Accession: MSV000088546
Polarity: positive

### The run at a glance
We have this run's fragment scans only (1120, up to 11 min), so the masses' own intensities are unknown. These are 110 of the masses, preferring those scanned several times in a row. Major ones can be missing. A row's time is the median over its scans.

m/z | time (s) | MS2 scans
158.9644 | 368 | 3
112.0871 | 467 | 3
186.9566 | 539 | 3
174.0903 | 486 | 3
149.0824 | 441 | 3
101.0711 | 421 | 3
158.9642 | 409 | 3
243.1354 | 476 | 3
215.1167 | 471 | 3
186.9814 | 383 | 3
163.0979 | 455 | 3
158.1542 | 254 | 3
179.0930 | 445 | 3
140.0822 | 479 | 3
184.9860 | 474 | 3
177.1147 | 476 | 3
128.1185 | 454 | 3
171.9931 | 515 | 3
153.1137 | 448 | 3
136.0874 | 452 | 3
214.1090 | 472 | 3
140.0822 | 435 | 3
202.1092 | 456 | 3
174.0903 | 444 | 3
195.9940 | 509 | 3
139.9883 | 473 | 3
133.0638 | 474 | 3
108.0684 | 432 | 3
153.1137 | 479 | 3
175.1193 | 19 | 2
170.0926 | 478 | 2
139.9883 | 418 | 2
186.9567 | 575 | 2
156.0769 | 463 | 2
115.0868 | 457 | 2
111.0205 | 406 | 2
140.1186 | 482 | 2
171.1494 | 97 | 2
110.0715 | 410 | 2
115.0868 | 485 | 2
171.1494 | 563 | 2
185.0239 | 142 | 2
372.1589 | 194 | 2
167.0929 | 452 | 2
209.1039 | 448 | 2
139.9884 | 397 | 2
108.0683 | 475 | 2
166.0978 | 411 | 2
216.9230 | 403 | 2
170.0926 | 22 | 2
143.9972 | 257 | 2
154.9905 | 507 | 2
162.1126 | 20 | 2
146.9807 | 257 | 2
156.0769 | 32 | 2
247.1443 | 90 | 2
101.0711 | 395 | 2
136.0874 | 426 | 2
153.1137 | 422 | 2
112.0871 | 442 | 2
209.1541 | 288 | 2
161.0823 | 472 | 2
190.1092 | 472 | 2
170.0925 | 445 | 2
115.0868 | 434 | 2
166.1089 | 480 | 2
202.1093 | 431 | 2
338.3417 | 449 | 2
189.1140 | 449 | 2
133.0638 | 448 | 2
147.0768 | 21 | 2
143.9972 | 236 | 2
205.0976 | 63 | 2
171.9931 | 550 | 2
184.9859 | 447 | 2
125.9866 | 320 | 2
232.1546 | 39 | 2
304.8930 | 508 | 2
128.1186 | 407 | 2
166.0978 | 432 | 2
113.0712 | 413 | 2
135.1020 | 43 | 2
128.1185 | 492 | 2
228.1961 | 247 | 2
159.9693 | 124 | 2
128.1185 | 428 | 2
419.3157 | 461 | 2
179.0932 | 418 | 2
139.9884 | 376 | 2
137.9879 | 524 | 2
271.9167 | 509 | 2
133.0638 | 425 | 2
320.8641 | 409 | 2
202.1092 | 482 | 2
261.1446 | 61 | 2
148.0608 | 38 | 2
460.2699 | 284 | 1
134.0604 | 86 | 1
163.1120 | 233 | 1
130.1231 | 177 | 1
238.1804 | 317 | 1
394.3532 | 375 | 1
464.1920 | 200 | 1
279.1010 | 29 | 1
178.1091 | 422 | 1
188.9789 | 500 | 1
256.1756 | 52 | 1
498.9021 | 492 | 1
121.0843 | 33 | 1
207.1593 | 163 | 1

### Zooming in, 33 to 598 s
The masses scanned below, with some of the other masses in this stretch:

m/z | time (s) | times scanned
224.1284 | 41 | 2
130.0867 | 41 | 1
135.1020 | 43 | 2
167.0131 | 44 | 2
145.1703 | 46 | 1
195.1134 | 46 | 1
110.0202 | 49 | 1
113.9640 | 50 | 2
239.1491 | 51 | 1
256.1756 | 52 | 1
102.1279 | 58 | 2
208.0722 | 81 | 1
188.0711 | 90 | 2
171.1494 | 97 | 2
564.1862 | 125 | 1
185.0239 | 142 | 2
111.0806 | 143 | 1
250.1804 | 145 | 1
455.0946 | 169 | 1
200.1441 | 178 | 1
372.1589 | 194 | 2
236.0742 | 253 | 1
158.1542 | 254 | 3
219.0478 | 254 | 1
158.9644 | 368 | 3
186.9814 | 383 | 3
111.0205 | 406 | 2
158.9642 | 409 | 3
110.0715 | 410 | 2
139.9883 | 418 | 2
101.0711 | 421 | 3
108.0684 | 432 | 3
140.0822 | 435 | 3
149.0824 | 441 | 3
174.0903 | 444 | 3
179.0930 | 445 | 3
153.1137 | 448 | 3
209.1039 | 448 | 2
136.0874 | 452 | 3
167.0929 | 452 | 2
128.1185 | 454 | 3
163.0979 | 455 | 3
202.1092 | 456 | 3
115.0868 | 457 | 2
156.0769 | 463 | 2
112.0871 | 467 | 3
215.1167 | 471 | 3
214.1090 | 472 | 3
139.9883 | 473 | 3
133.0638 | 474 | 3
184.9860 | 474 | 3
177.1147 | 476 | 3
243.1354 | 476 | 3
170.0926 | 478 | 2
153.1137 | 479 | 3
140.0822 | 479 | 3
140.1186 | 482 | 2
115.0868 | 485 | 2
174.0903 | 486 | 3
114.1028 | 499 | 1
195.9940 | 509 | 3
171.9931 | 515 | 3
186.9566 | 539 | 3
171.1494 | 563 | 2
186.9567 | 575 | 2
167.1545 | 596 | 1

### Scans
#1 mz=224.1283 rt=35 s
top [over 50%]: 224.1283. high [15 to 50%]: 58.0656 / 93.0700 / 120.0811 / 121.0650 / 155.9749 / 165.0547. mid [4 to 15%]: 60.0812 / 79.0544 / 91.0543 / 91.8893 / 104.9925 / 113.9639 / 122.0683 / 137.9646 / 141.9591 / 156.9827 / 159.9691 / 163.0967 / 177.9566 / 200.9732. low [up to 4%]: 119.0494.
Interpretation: Tentative composition C12H18NO3+.
Peak assignments: 58.0656 C3H8N+ | 60.0812 C3H10N+ | 79.0544 C6H7+ | 91.0543 C7H7+ | 93.0700 C7H9+ | 119.0494 C8H7O+ | 120.0811 C8H10N+ | 121.0650 C8H9O+ | 165.0547 C9H9O3+ loss of C3H9N | 224.1283 precursor

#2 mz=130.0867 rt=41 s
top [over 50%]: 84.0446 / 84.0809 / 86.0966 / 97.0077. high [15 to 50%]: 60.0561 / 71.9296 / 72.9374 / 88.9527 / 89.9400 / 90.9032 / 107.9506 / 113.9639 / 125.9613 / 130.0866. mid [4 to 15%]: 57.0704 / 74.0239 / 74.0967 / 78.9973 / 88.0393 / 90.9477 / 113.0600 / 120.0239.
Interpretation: C6H12NO2+; most likely C6H11NO2 as [M+H]+. No structure assigned.

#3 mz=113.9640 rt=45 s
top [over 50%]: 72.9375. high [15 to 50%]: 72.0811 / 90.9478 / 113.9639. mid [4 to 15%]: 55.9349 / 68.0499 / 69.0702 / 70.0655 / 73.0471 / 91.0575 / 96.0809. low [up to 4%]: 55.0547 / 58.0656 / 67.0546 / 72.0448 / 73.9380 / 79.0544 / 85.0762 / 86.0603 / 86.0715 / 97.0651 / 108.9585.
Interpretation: Probably not a sample metabolite as such: iron adduct ion, FeC2H4NO+.

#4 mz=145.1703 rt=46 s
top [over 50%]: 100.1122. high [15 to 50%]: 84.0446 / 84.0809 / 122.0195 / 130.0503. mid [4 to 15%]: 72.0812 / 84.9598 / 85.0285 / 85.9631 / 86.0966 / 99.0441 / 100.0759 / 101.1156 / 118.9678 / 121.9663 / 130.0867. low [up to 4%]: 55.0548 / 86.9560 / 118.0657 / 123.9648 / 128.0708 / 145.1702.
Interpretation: C8H21N2+; most likely C8H20N2 as [M+H]+. No structure assigned. Some main peaks are unassigned, so the spectrum may be mixed.

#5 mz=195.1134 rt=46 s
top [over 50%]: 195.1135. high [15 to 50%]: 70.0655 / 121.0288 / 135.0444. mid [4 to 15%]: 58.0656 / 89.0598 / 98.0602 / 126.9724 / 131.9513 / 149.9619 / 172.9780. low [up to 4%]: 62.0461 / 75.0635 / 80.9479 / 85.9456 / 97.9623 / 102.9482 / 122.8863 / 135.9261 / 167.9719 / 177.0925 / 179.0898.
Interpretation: [M+H]+ of C10H14N2O2; a weak lead is O=C1C2CCCN2C(=O)C2CCCN12 or something close to it.
Peak assignments: 58.0656 C3H8N+ | 70.0655 C4H8N+ | 98.0602 C5H8NO+ loss of C5H7NO | 121.0288 C7H5O2+ loss of C3H10N2 | 135.0444 C8H7O2+ loss of C2H8N2 | 195.1135 precursor

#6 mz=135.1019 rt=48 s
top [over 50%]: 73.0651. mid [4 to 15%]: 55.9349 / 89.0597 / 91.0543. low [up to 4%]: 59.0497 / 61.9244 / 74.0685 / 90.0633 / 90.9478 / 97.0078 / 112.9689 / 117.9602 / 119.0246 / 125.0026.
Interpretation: Likely 2-(2-Ethoxyethoxy)ethanol, CCOCCOCCO (C6H14O3, [M+H]+). This scan alone may not settle the call.
Peak assignments: 73.0651 C4H9O+ loss of C2H6O2 | 89.0597 C4H9O2+ loss of C2H6O
Ranked candidates for C6H14O3 [M+H]+: 77% 2-(2-Ethoxyethoxy)ethanol, CCOCCOCCO | 23% something else

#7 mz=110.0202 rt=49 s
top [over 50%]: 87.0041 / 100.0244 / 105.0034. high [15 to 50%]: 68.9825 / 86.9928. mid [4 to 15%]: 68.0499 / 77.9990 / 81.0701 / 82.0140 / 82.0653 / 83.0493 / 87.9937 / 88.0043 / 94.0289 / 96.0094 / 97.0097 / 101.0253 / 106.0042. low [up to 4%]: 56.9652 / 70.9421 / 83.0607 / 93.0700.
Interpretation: Likely inorganic or metal-containing ion.

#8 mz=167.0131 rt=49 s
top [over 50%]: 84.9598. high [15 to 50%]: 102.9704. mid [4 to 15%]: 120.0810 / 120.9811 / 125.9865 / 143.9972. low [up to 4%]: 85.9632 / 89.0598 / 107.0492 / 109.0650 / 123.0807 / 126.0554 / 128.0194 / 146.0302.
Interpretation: Likely inorganic or metal-containing ion.

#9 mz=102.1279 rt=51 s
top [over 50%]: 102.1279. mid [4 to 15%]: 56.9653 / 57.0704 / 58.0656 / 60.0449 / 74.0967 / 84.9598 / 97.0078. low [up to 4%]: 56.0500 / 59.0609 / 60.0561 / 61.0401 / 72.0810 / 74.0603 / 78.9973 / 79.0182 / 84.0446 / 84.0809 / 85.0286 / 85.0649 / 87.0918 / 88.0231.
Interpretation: C6H16N+; most likely C6H15N as [M+H]+. No structure assigned.

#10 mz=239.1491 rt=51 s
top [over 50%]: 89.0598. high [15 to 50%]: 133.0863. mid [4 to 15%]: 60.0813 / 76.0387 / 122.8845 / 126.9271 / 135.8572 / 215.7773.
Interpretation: Tentatively pentaethylene glycol, OCCOCCOCCOCCOCCO (C10H22O6, [M+H]+).
Peak assignments: 89.0598 C4H9O2+ | 133.0863 C6H13O3+
Ranked candidates for C10H22O6 [M+H]+: 66% pentaethylene glycol, OCCOCCOCCOCCOCCO | 34% something else

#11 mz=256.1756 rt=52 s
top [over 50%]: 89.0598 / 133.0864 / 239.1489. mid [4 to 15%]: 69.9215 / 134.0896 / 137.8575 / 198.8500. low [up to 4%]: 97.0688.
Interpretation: Comes out with scan 10, and together they fit one molecule, C10H22O6, as [M+H]+ there and [M+NH4]+ here. Likely pentaethylene glycol, OCCOCCOCCOCCOCCO (C10H22O6, [M+NH4]+).
Peak assignments: 89.0598 C4H9O2+ | 133.0864 C6H13O3+ | 239.1489 C10H23O6+ loss of NH3
Ranked candidates for C10H22O6 [M+NH4]+: 90% pentaethylene glycol, OCCOCCOCCOCCOCCO | 10% something else

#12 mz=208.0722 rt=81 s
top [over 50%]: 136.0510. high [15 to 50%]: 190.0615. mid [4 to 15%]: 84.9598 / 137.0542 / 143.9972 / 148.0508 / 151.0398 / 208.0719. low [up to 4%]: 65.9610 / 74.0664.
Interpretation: C9H10N3O3+; most likely C9H9N3O3 as [M+H]+. No structure assigned.
Peak assignments: 136.0510 C6H6N3O+ loss of C3H4O2 | 148.0508 C7H6N3O+ loss of C2H4O2 | 151.0398 C8H7O3+ loss of CH3N3 | 190.0615 C9H8N3O2+ loss of H2O | 208.0719 precursor
Ranked candidates for C9H9N3O3 [M+H]+: 45% triazolopropionic acid, O=C(O)CCn1nc2ccccn2c1=O | 55% something else

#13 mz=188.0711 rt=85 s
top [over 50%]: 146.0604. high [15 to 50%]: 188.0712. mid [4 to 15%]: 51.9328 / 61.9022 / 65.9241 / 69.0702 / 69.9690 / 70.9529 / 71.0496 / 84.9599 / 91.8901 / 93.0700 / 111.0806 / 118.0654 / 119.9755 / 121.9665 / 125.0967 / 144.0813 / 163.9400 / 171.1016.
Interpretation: Ion formula C11H10NO2+; adduct and structure open.
Peak assignments: 118.0654 C8H8N+ loss of C3H2O2 | 144.0813 C10H10N+ loss of CO2 | 146.0604 C9H8NO+ loss of C2H2O | 188.0712 precursor

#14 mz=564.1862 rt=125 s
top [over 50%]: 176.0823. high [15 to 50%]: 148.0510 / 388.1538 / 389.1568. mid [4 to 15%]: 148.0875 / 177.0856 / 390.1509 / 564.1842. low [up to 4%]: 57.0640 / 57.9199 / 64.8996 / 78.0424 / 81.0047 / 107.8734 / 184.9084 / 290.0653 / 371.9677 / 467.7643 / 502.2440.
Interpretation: C25H31ClN5O8+; most likely C25H30ClN5O8 as [M+H]+. No structure assigned.
Peak assignments: 148.0510 C7H6N3O+ | 148.0875 C8H10N3+ | 176.0823 C9H10N3O+ | 388.1538 C19H23ClN5O2+ | 564.1842 precursor
Ranked candidates for C25H30ClN5O8 [M+H]+: 21% O=C(O)C1OC(Oc2ccc(N3CCN(CCCn4nc5ccccn5c4=O)CC3)cc2Cl)C(O)C(O)C1O (in silico) | 79% something else

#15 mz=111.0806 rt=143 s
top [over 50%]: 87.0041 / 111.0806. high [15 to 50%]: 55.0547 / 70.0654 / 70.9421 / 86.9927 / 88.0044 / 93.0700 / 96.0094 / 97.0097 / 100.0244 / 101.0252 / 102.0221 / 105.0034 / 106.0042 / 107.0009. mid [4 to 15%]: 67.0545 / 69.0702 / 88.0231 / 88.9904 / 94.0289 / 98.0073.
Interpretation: Neutral losses: H2O to 93.0700, C2H2O to 69.0702. Small ions: 93.0700 C7H9+, 70.0654 C4H8N+, 69.0702 C5H9+, 67.0545 C5H7+, 55.0547 C4H7+. Often a marker: 70.0654 (proline immonium); isomers are possible.

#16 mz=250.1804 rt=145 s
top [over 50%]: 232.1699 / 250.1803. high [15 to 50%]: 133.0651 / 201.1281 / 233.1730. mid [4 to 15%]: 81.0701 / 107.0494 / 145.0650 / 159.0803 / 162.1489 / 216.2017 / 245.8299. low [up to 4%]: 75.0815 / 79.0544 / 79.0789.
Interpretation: [M+H]+ of N,O-Didesvenlafaxine (C15H23NO2); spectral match. N(C)CC(c1ccc(O)cc1)C1(O)CCCCC1.
Peak assignments: 81.0701 C6H9+ | 107.0494 C7H7O+ | 133.0651 C9H9O+ | 201.1281 C14H17O+ | 232.1699 C15H22NO+ loss of H2O | 250.1803 precursor

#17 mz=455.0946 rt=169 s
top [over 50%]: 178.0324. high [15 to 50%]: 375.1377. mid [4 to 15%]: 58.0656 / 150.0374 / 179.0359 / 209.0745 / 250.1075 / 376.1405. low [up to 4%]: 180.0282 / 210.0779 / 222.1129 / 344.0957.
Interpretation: C19H23N2O7S2+; most likely C19H22N2O7S2 as [M+H]+. No structure assigned.
Peak assignments: 58.0656 C3H8N+ | 150.0374 C8H8NS+ | 178.0324 C9H8NOS+ | 209.0745 C10H13N2OS+ | 250.1075 C13H16NO4+ | 375.1377 C19H23N2O4S+ loss of SO3

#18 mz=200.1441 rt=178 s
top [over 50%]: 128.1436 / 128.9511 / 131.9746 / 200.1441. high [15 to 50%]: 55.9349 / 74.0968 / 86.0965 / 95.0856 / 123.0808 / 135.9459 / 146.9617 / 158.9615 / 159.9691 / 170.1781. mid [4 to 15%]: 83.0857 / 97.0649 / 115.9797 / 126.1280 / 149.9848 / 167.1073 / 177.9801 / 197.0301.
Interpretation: Small ions: 95.0856 C7H11+.

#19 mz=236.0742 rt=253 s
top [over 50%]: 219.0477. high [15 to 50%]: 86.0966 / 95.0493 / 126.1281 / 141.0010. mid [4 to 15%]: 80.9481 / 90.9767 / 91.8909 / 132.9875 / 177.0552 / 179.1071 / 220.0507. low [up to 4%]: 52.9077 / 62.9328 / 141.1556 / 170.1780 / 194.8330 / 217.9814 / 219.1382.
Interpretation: Ion formula C12H14NO2S+; adduct and structure open. This scan alone may not settle the call.
Peak assignments: 95.0493 C6H7O+ | 141.0010 C6H5O2S+ loss of C6H9N | 219.0477 C12H11O2S+ loss of NH3

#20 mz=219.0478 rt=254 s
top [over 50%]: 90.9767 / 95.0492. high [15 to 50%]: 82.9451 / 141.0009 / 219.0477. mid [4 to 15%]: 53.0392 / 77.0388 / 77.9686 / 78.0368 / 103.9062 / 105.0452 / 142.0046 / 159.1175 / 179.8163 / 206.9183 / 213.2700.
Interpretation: Likely Diphenylsulfone, O=S(=O)(c1ccccc1)c1ccccc1 (C12H10O2S, [M+H]+).

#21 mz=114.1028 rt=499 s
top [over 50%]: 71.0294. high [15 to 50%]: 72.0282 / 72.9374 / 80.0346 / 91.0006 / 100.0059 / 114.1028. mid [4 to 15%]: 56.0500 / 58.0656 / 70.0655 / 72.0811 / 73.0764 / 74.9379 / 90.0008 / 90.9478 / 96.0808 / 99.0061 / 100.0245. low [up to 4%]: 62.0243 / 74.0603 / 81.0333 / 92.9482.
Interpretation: Tentative composition C5H12N3+. May be an in-source fragment. Some main peaks are unassigned, so the spectrum may be mixed.

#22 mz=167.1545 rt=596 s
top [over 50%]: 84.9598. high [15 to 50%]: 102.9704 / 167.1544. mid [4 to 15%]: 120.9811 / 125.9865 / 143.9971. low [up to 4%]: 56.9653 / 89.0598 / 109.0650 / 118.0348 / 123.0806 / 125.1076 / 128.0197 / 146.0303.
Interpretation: Tentative composition C10H19N2+. This spectrum alone may not be enough to confirm it. Some main peaks are unassigned, so the spectrum may be mixed.

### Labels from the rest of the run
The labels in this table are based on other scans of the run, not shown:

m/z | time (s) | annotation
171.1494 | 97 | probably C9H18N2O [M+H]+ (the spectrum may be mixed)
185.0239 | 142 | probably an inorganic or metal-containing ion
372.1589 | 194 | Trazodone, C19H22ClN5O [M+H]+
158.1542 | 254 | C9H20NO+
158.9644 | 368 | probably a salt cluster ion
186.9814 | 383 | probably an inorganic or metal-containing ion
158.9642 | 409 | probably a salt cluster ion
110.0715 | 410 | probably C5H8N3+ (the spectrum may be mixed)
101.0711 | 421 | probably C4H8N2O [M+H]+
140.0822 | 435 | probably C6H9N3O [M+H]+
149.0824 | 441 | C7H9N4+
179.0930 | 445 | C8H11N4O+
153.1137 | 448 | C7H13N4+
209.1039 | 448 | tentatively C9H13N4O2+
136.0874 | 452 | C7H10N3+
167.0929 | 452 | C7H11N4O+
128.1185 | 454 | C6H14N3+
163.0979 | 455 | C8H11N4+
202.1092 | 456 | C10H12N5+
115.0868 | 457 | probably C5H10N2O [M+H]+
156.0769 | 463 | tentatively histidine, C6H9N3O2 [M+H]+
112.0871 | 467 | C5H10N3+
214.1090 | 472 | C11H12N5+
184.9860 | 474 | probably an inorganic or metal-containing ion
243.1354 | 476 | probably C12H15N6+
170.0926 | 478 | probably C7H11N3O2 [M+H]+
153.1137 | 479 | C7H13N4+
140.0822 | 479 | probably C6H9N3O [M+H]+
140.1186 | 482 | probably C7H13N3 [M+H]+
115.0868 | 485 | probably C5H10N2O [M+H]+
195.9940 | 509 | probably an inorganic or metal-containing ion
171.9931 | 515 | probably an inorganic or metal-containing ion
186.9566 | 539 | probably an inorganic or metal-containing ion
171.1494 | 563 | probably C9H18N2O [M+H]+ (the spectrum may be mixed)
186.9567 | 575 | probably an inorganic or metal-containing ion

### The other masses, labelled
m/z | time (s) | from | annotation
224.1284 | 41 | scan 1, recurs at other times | tentatively C12H18NO3+ (perhaps background, or a peak's tail)
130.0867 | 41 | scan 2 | probably C6H11NO2 [M+H]+
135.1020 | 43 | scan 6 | likely 2-(2-Ethoxyethoxy)ethanol, C6H14O3 [M+H]+, usually a lab contaminant
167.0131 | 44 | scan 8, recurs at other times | probably an inorganic or metal-containing ion (perhaps background, or a peak's tail)
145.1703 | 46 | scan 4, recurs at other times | probably C8H20N2 [M+H]+ (the spectrum may be mixed) (perhaps background, or a peak's tail)
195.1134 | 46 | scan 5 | tentatively O=C1C2CCCN2C(=O)C2CCCN12 or an isomer, C10H14N2O2 [M+H]+
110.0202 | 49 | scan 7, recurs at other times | probably an inorganic or metal-containing ion (perhaps background, or a peak's tail)
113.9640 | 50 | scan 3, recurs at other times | probably an iron adduct ion (perhaps background, or a peak's tail)
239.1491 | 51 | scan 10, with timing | probably [M+H]+ of the molecule that gives 256.1756 (likely pentaethylene glycol), usually a lab contaminant
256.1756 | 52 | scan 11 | likely pentaethylene glycol, C10H22O6 [M+NH4]+, usually a lab contaminant
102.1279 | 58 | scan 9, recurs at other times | probably C6H15N [M+H]+ (perhaps background, or a peak's tail)
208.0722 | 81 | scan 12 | probably C9H9N3O3 [M+H]+
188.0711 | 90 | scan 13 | C11H10NO2+
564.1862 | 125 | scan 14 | probably C25H30ClN5O8 [M+H]+
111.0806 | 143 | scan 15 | unassigned
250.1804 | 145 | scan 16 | putatively N,O-Didesvenlafaxine, C15H23NO2 [M+H]+
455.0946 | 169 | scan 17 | probably C19H22N2O7S2 [M+H]+
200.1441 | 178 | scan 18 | unassigned
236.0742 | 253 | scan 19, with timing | probably [M+NH4]+ of the molecule that gives 219.0478 (likely Diphenylsulfone), usually a lab contaminant
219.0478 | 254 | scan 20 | likely Diphenylsulfone, C12H10O2S [M+H]+, usually a lab contaminant
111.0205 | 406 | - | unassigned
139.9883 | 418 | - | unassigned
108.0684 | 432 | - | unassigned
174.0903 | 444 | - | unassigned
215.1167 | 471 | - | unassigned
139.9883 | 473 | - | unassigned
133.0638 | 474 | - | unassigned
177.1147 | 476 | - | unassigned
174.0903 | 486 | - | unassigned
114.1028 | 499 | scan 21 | tentatively C5H12N3+ (the spectrum may be mixed)
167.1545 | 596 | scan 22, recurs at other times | tentatively C10H19N2+ (the spectrum may be mixed) (perhaps background, or a peak's tail)

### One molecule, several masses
- At 52 s, 2 masses probably come from one molecule, likely pentaethylene glycol (C10H22O6), usually a lab contaminant: 256.1756 [M+NH4]+ and 239.1491 [M+H]+.
- At 254 s, 2 masses probably come from one molecule, likely Diphenylsulfone (C12H10O2S), usually a lab contaminant: 219.0478 [M+H]+ and 236.0742 [M+NH4]+.